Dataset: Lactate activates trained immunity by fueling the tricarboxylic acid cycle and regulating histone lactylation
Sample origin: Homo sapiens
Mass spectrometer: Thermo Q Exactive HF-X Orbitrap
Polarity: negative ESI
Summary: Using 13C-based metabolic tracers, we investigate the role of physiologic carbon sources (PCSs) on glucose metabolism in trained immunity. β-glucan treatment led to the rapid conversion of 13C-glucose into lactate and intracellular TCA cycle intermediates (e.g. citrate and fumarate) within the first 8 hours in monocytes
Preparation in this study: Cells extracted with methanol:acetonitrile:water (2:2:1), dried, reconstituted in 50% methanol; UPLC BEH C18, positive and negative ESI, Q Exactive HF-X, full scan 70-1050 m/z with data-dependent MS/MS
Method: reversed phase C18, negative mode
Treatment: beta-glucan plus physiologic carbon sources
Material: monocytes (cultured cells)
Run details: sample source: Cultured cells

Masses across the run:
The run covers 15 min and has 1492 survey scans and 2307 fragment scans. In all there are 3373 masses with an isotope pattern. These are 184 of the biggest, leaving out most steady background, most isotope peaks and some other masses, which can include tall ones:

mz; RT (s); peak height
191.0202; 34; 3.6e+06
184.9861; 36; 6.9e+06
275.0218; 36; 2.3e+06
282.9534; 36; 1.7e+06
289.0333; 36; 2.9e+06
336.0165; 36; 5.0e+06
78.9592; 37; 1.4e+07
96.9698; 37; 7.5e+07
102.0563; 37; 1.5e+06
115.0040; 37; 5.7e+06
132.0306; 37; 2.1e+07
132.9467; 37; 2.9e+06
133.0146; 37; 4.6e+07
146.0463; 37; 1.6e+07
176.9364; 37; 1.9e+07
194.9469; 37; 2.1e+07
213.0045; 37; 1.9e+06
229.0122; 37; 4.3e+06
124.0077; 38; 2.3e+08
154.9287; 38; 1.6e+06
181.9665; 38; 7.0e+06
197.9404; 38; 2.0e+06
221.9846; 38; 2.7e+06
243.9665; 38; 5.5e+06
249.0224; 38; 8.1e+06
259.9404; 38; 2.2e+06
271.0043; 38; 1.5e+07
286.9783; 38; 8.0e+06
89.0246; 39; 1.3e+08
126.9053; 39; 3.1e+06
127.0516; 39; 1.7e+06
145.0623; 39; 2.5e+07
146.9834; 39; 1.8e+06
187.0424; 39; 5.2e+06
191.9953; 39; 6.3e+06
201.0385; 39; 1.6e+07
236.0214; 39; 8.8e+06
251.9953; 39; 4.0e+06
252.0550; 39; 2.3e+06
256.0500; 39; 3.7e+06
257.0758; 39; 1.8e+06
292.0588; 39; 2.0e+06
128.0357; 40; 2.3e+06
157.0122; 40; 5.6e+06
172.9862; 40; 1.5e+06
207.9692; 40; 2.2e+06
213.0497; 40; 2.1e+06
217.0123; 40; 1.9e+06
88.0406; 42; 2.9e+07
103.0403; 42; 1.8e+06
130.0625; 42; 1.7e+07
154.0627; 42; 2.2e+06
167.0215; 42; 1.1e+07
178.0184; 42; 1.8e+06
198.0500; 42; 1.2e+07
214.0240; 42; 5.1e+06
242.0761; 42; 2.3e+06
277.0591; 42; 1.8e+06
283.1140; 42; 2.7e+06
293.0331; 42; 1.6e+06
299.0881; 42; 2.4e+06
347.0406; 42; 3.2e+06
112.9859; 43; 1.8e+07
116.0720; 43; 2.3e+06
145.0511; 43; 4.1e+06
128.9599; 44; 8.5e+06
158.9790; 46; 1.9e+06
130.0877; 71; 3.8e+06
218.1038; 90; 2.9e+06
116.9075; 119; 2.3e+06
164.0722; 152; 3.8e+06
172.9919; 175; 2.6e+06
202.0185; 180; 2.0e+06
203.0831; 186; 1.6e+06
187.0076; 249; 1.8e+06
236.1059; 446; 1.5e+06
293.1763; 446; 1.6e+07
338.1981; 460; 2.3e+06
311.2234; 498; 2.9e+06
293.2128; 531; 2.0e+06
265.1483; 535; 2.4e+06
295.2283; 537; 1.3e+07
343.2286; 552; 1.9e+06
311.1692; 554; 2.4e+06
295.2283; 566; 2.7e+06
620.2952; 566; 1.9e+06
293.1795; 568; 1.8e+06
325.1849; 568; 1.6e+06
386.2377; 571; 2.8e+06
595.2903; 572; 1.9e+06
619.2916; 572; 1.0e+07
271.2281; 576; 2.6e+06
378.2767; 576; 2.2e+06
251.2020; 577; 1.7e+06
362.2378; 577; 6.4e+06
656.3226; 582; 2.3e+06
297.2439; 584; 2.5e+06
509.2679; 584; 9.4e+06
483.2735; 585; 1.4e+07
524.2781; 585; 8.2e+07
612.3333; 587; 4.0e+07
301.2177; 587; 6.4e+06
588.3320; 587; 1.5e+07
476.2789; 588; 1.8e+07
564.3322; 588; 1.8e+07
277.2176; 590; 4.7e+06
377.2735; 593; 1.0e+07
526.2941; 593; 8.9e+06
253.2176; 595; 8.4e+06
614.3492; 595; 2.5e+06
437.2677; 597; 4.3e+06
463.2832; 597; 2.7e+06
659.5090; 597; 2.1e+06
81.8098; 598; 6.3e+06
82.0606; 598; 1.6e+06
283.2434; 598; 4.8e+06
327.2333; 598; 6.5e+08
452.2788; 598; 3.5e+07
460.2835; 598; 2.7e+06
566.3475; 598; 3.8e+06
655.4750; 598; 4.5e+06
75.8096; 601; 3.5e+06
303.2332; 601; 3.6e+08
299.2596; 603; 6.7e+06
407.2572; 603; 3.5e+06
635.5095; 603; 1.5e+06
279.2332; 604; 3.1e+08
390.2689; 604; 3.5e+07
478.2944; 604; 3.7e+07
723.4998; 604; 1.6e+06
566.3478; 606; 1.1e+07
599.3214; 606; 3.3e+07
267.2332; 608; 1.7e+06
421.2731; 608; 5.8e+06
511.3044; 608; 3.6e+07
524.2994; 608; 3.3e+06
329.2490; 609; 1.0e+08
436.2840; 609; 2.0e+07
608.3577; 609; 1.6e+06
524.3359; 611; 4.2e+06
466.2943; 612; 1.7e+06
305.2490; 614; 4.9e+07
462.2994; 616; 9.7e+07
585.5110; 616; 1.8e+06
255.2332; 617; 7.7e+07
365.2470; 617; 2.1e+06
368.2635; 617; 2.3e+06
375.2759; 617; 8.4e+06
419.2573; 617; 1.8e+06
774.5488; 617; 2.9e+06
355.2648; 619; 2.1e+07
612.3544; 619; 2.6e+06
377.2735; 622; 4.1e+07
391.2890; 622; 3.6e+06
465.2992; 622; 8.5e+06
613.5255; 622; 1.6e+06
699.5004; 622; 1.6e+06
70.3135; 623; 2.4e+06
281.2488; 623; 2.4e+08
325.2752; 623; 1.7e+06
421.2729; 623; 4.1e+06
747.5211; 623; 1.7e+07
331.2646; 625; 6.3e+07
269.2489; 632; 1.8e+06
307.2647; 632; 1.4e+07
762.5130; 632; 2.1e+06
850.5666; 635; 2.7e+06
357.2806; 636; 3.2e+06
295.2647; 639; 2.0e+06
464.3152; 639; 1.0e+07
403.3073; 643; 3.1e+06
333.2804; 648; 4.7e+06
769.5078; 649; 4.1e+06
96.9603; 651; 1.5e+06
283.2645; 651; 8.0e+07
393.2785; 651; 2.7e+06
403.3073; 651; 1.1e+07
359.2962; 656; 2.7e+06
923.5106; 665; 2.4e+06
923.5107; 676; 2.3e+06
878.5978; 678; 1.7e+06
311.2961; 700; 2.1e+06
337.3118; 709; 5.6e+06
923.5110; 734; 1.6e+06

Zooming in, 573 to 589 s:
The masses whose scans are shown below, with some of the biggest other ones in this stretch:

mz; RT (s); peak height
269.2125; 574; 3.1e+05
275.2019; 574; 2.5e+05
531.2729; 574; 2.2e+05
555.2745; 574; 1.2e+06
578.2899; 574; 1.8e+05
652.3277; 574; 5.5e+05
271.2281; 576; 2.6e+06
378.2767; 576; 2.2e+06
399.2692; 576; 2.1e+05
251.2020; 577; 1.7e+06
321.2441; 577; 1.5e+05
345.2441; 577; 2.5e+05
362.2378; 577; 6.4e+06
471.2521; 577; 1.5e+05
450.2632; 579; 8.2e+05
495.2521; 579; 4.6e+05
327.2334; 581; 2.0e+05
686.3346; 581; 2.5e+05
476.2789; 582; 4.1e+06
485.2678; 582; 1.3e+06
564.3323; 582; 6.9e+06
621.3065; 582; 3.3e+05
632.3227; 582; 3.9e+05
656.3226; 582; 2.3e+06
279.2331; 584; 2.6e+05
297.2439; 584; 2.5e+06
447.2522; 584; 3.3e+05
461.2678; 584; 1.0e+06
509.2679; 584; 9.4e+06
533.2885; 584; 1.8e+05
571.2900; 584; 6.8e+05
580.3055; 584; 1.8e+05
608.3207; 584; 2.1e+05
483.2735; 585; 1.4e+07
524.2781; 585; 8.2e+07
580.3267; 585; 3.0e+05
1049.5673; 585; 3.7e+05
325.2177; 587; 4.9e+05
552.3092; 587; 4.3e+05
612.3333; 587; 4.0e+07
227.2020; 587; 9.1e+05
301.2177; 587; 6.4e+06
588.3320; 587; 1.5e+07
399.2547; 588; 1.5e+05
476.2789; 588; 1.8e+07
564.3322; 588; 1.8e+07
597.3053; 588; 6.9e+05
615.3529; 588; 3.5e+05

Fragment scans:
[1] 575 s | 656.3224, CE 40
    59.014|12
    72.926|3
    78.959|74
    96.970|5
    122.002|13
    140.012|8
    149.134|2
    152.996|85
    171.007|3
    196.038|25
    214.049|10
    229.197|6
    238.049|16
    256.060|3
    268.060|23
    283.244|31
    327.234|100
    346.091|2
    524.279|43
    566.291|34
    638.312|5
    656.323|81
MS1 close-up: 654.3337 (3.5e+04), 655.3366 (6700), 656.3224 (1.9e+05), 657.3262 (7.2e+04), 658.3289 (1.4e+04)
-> Best ion formula, uncertain: C32H51NO11P-.
Peak formulas, by exact mass:
- m/z 656.323 C32H51NO11P- (precursor)
- m/z 638.312 C32H49NO10P-
- m/z 566.291 C29H45NO8P-
- m/z 524.279 C27H43NO7P-
- m/z 283.244 C21H31-
- m/z 268.060 C8H15NO7P-
- m/z 238.049 C7H13NO6P-
- m/z 229.197 C17H25-
- m/z 214.049 C5H13NO6P-
- m/z 196.038 C5H11NO5P-
- m/z 152.996 C3H6O5P-
- m/z 140.012 C2H7NO4P-
- m/z 122.002 C2H5NO3P-
- m/z 96.970 H2O4P-
- m/z 78.959 O3P-
- m/z 59.014 C2H3O2-

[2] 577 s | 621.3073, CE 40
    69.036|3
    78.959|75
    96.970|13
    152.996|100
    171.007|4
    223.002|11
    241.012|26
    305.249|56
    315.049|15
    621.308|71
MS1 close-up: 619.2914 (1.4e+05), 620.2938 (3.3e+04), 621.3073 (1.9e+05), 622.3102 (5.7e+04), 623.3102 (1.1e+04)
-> lysophosphatidylinositol; LPI 20:3; C29H51O12P; [M-H]-. Double-bond position and branching are not determined.
Peak formulas, by exact mass:
- m/z 621.308 C29H50O12P- (precursor)
- m/z 305.249 C20H33O2-
- m/z 241.012 C6H10O8P-
- m/z 223.002 C6H8O7P-
- m/z 152.996 C3H6O5P-
- m/z 96.970 H2O4P-
- m/z 78.959 O3P-

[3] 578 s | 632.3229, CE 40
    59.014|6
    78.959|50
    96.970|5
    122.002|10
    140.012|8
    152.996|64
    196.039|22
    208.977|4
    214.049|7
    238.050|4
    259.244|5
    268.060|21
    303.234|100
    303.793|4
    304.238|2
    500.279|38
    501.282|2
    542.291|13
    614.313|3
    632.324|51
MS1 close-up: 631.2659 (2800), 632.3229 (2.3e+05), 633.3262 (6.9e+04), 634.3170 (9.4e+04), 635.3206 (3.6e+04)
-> Ion formula C28H52NNaO11P-; adduct and structure open. This ion alone may not settle the call.
Peak formulas, by exact mass:
- m/z 632.324 C28H52NNaO11P- (precursor)
- m/z 259.244 C19H31-
- m/z 122.002 C2H5NO3P-
- m/z 96.970 H2O4P-
- m/z 78.959 O3P-
- m/z 59.014 C2H3O2-

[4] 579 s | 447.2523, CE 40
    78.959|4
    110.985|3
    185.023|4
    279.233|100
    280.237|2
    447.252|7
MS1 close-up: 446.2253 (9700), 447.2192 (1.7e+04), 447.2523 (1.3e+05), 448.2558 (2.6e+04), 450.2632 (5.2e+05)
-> Tentatively CCCCCC=CCC=CCCCCCCCC(=O)OCC(O)COP(=O)(O)OC or a related isomer (C22H41O7P, [M-H]-). Likely class: Glycerophospholipids.
Peak formulas, by exact mass:
- m/z 447.252 C22H40O7P- (precursor)
- m/z 279.233 C18H31O2-
- m/z 78.959 O3P-

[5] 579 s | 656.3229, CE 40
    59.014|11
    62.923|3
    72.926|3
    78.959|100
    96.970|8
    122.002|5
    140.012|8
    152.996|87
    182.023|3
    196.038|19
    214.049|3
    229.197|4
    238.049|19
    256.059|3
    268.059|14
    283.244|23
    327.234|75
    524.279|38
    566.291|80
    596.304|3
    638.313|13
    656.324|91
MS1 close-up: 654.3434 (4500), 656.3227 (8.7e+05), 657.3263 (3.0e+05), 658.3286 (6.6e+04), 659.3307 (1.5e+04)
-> Best ion formula, uncertain: C32H51NO11P-.
Peak formulas, by exact mass:
- m/z 656.324 C32H51NO11P- (precursor)
- m/z 638.313 C32H49NO10P-
- m/z 566.291 C29H45NO8P-
- m/z 524.279 C27H43NO7P-
- m/z 283.244 C21H31-
- m/z 268.059 C8H15NO7P-
- m/z 238.049 C7H13NO6P-
- m/z 229.197 C17H25-
- m/z 196.038 C5H11NO5P-
- m/z 152.996 C3H6O5P-
- m/z 140.012 C2H7NO4P-
- m/z 122.002 C2H5NO3P-
- m/z 96.970 H2O4P-
- m/z 78.959 O3P-
- m/z 59.014 C2H3O2-

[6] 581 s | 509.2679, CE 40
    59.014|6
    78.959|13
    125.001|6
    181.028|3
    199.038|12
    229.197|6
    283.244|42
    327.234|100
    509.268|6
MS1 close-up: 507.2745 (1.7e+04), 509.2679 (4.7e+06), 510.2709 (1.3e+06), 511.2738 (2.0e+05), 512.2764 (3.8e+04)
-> Level 3: related to LPG 22:6, with -CH2O2 (-46.0055 Da). 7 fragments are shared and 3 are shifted. Formula C27H43O7P, [M-H]-. The link is tentative.
Peak formulas, by exact mass:
- m/z 509.268 C27H42O7P- (precursor)
- m/z 283.244 C21H31-
- m/z 229.197 C17H25-
- m/z 199.038 C5H12O6P-
- m/z 181.028 C5H10O5P-
- m/z 125.001 C2H6O4P-
- m/z 78.959 O3P-

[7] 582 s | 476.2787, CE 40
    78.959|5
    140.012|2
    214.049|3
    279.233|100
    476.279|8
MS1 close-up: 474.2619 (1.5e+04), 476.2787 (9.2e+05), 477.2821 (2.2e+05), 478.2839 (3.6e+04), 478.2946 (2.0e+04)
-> Level 3: LPE 18:2 | C23H44NO7P | [M-H]-. Double-bond position and branching are not determined.
Peak formulas, by exact mass:
- m/z 476.279 C23H43NO7P- (precursor)
- m/z 279.233 C18H31O2-
- m/z 78.959 O3P-

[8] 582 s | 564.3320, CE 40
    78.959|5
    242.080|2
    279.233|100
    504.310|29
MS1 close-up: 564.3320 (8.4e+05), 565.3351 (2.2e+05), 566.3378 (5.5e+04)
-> lysophosphatidylcholine; LPC 18:2; C26H50NO7P; [M+HCOO]-.
Peak formulas, by exact mass:
- m/z 504.310 C25H47NO7P-
- m/z 279.233 C18H31O2-
- m/z 78.959 O3P-

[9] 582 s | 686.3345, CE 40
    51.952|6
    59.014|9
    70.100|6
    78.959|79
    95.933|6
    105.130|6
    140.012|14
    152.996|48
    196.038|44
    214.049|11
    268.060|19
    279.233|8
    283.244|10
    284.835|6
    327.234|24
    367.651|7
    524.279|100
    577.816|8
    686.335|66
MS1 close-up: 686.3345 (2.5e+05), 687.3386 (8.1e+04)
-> Best ion formula, uncertain: C33H53NO12P-.
Peak formulas, by exact mass:
- m/z 686.335 C33H53NO12P- (precursor)
- m/z 524.279 C27H43NO7P-
- m/z 283.244 C21H31-
- m/z 279.233 C18H31O2-
- m/z 268.060 C8H15NO7P-
- m/z 214.049 C5H13NO6P-
- m/z 196.038 C5H11NO5P-
- m/z 152.996 C3H6O5P-
- m/z 140.012 C2H7NO4P-
- m/z 78.959 O3P-
- m/z 59.014 C2H3O2-

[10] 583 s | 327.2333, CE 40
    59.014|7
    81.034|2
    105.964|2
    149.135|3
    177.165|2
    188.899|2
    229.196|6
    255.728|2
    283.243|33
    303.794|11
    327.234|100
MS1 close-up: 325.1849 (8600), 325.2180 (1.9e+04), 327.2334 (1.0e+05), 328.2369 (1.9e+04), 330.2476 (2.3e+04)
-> Comes out with scan 1, whose fragments include this mass, so it may be a piece formed before the scan. Going by this scan only: Lipid FA 22:6 (C22H32O2, [M-H]-); chains and positions are not fixed.
Peak formulas, by exact mass:
- m/z 327.234 C22H31O2- (precursor)
- m/z 283.243 C21H31-
- m/z 229.196 C17H25-
- m/z 177.165 C13H21-
- m/z 149.135 C11H17-
- m/z 81.034 C5H5O-
- m/z 59.014 C2H3O2-

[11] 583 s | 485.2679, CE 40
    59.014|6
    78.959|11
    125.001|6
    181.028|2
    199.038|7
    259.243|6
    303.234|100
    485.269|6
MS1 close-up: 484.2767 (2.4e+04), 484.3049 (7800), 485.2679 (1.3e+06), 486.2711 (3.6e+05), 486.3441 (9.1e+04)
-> Ion C25H42O7P-, likely [M-H]- of C25H43O7P; structure open.
Peak formulas, by exact mass:
- m/z 485.269 C25H42O7P- (precursor)
- m/z 303.234 C20H31O2-
- m/z 259.243 C19H31-
- m/z 199.038 C5H12O6P-
- m/z 125.001 C2H6O4P-
- m/z 78.959 O3P-
- m/z 59.014 C2H3O2-
Chance of each structure for C25H43O7P [M-H]-:
- CCCCCC=CCC=CCC=CCC=CCCCC(=O)OCC(O)COP(=O)(O)OCC (in silico) (10%)
- CCCCCC=CCC=CCC=CCC=CCCCC(=O)OC(CO)COP(=O)(O)OCC (in silico) (7%)
- none of these (83%)

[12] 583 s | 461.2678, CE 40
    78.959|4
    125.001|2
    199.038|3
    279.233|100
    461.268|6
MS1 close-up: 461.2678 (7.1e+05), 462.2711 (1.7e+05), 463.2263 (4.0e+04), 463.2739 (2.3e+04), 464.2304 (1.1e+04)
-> Ion C23H42O7P-, likely [M-H]- of C23H43O7P; structure open. Likely class: Glycerophospholipids.
Peak formulas, by exact mass:
- m/z 461.268 C23H42O7P- (precursor)
- m/z 279.233 C18H31O2-
Chance of each structure for C23H43O7P [M-H]-:
- CCCCCC=CCC=CCCCCCCCC(=O)OCC(O)COP(=O)(O)OCC (50%)
- CCCCCC=CCC=CCCCCCCCC(=O)OC(CO)COP(=O)(O)OCC (in silico) (4%)
- none of these (46%)

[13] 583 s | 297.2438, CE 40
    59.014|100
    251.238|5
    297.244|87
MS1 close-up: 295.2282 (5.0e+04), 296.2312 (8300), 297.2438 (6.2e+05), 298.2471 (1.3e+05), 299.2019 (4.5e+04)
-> Ion formula C18H33O3-; adduct and structure open. Likely class: Fatty Acyls.
Peak formulas, by exact mass:
- m/z 297.244 C18H33O3- (precursor)
- m/z 251.238 C17H31O-
- m/z 59.014 C2H3O2-

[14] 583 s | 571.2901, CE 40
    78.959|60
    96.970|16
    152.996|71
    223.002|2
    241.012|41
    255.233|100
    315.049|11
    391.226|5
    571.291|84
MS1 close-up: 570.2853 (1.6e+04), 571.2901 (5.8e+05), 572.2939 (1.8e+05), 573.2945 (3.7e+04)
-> LPI 16:0, C25H49O12P, [M-H]-; lysophosphatidylinositol by its class-specific fragments.
Peak formulas, by exact mass:
- m/z 571.291 C25H48O12P- (precursor)
- m/z 391.226 C19H36O6P-
- m/z 315.049 C9H16O10P-
- m/z 255.233 C16H31O2-
- m/z 241.012 C6H10O8P-
- m/z 152.996 C3H6O5P-
- m/z 96.970 H2O4P-
- m/z 78.959 O3P-

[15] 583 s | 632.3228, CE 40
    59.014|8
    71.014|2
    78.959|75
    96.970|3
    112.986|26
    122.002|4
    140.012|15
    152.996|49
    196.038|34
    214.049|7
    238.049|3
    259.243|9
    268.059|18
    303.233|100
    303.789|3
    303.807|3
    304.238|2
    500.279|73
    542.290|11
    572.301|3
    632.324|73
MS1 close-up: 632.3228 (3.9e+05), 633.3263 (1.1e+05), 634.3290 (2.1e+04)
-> Ion formula C28H52NNaO11P-; adduct and structure open. This ion alone may not settle the call.
Peak formulas, by exact mass:
- m/z 632.324 C28H52NNaO11P- (precursor)
- m/z 112.986 C2H2NaO4-
- m/z 78.959 O3P-
- m/z 59.014 C2H3O2-

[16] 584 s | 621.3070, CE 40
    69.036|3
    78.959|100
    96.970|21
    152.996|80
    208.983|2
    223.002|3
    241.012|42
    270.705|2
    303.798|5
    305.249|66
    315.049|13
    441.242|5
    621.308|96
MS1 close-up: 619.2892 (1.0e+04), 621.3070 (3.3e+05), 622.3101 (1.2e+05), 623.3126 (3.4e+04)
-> Lipid: LPI 20:3 (C29H51O12P, [M-H]-).
Peak formulas, by exact mass:
- m/z 621.308 C29H50O12P- (precursor)
- m/z 441.242 C23H38O6P-
- m/z 305.249 C20H33O2-
- m/z 241.012 C6H10O8P-
- m/z 152.996 C3H6O5P-
- m/z 96.970 H2O4P-
- m/z 78.959 O3P-

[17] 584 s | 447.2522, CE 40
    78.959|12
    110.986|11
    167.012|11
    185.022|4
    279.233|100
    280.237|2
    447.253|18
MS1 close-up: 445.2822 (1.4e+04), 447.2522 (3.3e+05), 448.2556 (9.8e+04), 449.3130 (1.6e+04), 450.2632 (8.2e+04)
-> Tentatively CCCCCC=CCC=CCCCCCCCC(=O)OCC(O)COP(=O)(O)OC or a related isomer (C22H41O7P, [M-H]-). Likely class: Glycerophospholipids.
Peak formulas, by exact mass:
- m/z 447.253 C22H40O7P- (precursor)
- m/z 279.233 C18H31O2-
- m/z 167.012 C4H8O5P-
- m/z 110.986 CH4O4P-
- m/z 78.959 O3P-

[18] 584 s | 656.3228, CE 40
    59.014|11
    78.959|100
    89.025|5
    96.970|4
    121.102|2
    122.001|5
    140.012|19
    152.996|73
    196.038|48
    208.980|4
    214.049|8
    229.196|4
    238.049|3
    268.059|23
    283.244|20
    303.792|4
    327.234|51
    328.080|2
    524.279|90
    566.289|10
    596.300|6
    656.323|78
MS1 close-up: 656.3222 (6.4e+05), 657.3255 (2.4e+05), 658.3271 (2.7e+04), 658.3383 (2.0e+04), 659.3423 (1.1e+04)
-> Best ion formula, uncertain: C30H52NNaO11P-. This ion alone may not settle the call.
Peak formulas, by exact mass:
- m/z 656.323 C30H52NNaO11P- (precursor)
- m/z 122.001 C2H5NO3P-
- m/z 96.970 H2O4P-
- m/z 89.025 C3H5O3-
- m/z 78.959 O3P-
- m/z 59.014 C2H3O2-

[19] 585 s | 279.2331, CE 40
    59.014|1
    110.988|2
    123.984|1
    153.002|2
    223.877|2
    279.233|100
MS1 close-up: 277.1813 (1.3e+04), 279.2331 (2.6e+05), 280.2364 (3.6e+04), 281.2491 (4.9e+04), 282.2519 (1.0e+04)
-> Elutes with scan 7, which has this ion among its fragments, so it may be a piece formed before the scan. Without that clue: Ion formula C18H31O2-; adduct and structure open. This ion alone may not settle the call.

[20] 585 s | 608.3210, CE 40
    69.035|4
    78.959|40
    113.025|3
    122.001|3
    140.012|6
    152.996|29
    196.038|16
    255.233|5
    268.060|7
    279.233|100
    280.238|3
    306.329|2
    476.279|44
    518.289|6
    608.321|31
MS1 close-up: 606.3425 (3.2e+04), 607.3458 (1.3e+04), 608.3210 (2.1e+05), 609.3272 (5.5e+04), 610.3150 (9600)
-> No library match. Ranked ion formulas (unconfirmed): C28H51NO11P-, score 0.62. The first would be C28H52NO11P as [M-H]-. If C28H51NO11P-: fragments: 518.289 C25H45NO8P-, 476.279 C23H43NO7P-, 279.233 C18H31O2-, 268.060 C8H15NO7P-, 255.233 C16H31O2-, 196.038 C5H11NO5P-, 152.996 C3H6O5P-, 140.012 C2H7NO4P-, 78.959 O3P-, 69.035 C4H5O-. Losses from the precursor: C5H8O4 to 476.279.

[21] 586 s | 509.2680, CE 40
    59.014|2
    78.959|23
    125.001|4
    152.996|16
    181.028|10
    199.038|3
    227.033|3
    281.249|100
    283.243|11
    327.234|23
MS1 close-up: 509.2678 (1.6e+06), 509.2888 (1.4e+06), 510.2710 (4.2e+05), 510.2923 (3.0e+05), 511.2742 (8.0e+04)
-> Ion C27H42O7P-, likely [M-H]- of C27H43O7P; structure open.
Peak formulas, by exact mass:
- m/z 283.243 C21H31-
- m/z 281.249 C18H33O2-
- m/z 181.028 C5H10O5P-
- m/z 152.996 C3H6O5P-
- m/z 125.001 C2H6O4P-
- m/z 78.959 O3P-
Chance of each structure for C27H43O7P [M-H]-:
- CCC=CCC=CCC=CCC=CCC=CCC=CCCC(=O)OCC(O)COP(=O)(O)OCC (in silico) (13%)
- CCC=CCC=CCC=CCC=CCC=CCC=CCCC(=O)OC(CO)COP(=O)(O)OCC (in silico) (7%)
- none of these (80%)

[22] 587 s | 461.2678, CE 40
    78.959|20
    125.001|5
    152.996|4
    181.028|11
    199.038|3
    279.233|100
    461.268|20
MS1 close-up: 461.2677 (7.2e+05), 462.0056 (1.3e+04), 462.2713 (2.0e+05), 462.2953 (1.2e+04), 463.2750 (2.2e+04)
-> Ion C23H42O7P-, likely [M-H]- of C23H43O7P; structure open. Likely class: Glycerophospholipids.
Peak formulas, by exact mass:
- m/z 461.268 C23H42O7P- (precursor)
- m/z 279.233 C18H31O2-
- m/z 181.028 C5H10O5P-
- m/z 125.001 C2H6O4P-
- m/z 78.959 O3P-
Chance of each structure for C23H43O7P [M-H]-:
- CCCCCC=CCC=CCCCCCCCC(=O)OCC(O)COP(=O)(O)OCC (50%)
- CCCCCC=CCC=CCCCCCCCC(=O)OC(CO)COP(=O)(O)OCC (in silico) (4%)
- none of these (46%)

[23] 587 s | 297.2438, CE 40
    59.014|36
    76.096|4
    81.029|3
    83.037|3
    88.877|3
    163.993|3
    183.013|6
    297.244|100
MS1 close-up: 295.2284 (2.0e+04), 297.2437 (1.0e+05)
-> Best ion formula, uncertain: C18H33O3-.
Peak formulas, by exact mass:
- m/z 297.244 C18H33O3- (precursor)
- m/z 59.014 C2H3O2-

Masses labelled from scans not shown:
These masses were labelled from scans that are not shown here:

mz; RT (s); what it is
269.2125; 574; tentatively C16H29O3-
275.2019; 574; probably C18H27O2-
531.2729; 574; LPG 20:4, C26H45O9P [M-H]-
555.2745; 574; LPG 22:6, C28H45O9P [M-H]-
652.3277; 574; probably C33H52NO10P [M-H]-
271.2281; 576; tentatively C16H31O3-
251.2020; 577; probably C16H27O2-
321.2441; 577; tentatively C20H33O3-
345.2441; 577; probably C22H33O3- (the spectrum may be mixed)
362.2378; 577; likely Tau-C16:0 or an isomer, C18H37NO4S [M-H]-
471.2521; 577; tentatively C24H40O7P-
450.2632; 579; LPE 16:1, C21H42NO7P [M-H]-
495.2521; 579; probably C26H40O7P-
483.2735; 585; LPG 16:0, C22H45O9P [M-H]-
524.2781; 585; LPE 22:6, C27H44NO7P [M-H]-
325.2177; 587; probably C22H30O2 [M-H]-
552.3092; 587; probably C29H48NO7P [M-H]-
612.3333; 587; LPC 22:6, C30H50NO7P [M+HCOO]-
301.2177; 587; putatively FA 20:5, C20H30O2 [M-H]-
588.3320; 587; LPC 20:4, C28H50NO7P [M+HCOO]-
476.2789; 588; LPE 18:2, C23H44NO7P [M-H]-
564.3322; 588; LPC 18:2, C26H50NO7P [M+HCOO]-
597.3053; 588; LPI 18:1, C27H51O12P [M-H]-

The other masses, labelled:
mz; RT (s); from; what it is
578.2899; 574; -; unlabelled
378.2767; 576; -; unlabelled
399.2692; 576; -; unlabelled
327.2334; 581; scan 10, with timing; FA 22:6, C22H32O2 [M-H]-, though it may just be an in-source fragment of the molecule that gives 656.3226 (tentatively C32H51NO11P-)
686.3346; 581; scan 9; tentatively C33H53NO12P-
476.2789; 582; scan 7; LPE 18:2, C23H44NO7P [M-H]-
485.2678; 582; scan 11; probably C25H43O7P [M-H]-
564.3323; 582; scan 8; LPC 18:2, C26H50NO7P [M+HCOO]-
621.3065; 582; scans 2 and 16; LPI 20:3, C29H51O12P [M-H]-
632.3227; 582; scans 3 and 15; probably C28H52NNaO11P-
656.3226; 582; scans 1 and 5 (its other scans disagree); tentatively C32H51NO11P-
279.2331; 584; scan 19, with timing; C18H31O2-, probably an in-source fragment of the molecule that gives 476.2789 (LPE 18:2)
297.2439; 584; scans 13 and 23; C18H33O3-
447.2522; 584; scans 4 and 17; tentatively CCCCCC=CCC=CCCCCCCCC(=O)OCC(O)COP(=O)(O)OC or an isomer, C22H41O7P [M-H]-
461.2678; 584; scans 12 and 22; probably C23H43O7P [M-H]-
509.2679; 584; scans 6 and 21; probably C27H43O7P [M-H]-
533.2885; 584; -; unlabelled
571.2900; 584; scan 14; LPI 16:0, C25H49O12P [M-H]-
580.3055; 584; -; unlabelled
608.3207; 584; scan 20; unlabelled
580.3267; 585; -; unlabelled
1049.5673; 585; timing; probably [2M-H]- of the molecule that gives 524.2781 (LPE 22:6)
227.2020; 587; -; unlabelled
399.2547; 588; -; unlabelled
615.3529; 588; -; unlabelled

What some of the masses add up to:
- At 582 s, 2 masses probably come from one molecule, LPE 18:2 (C23H44NO7P): 476.2789 [M-H]- and 279.2331 fragment.
- At 585 s, 2 masses probably come from one molecule, LPE 22:6 (C27H44NO7P): 524.2781 [M-H]- and 1049.5673 [2M-H]-.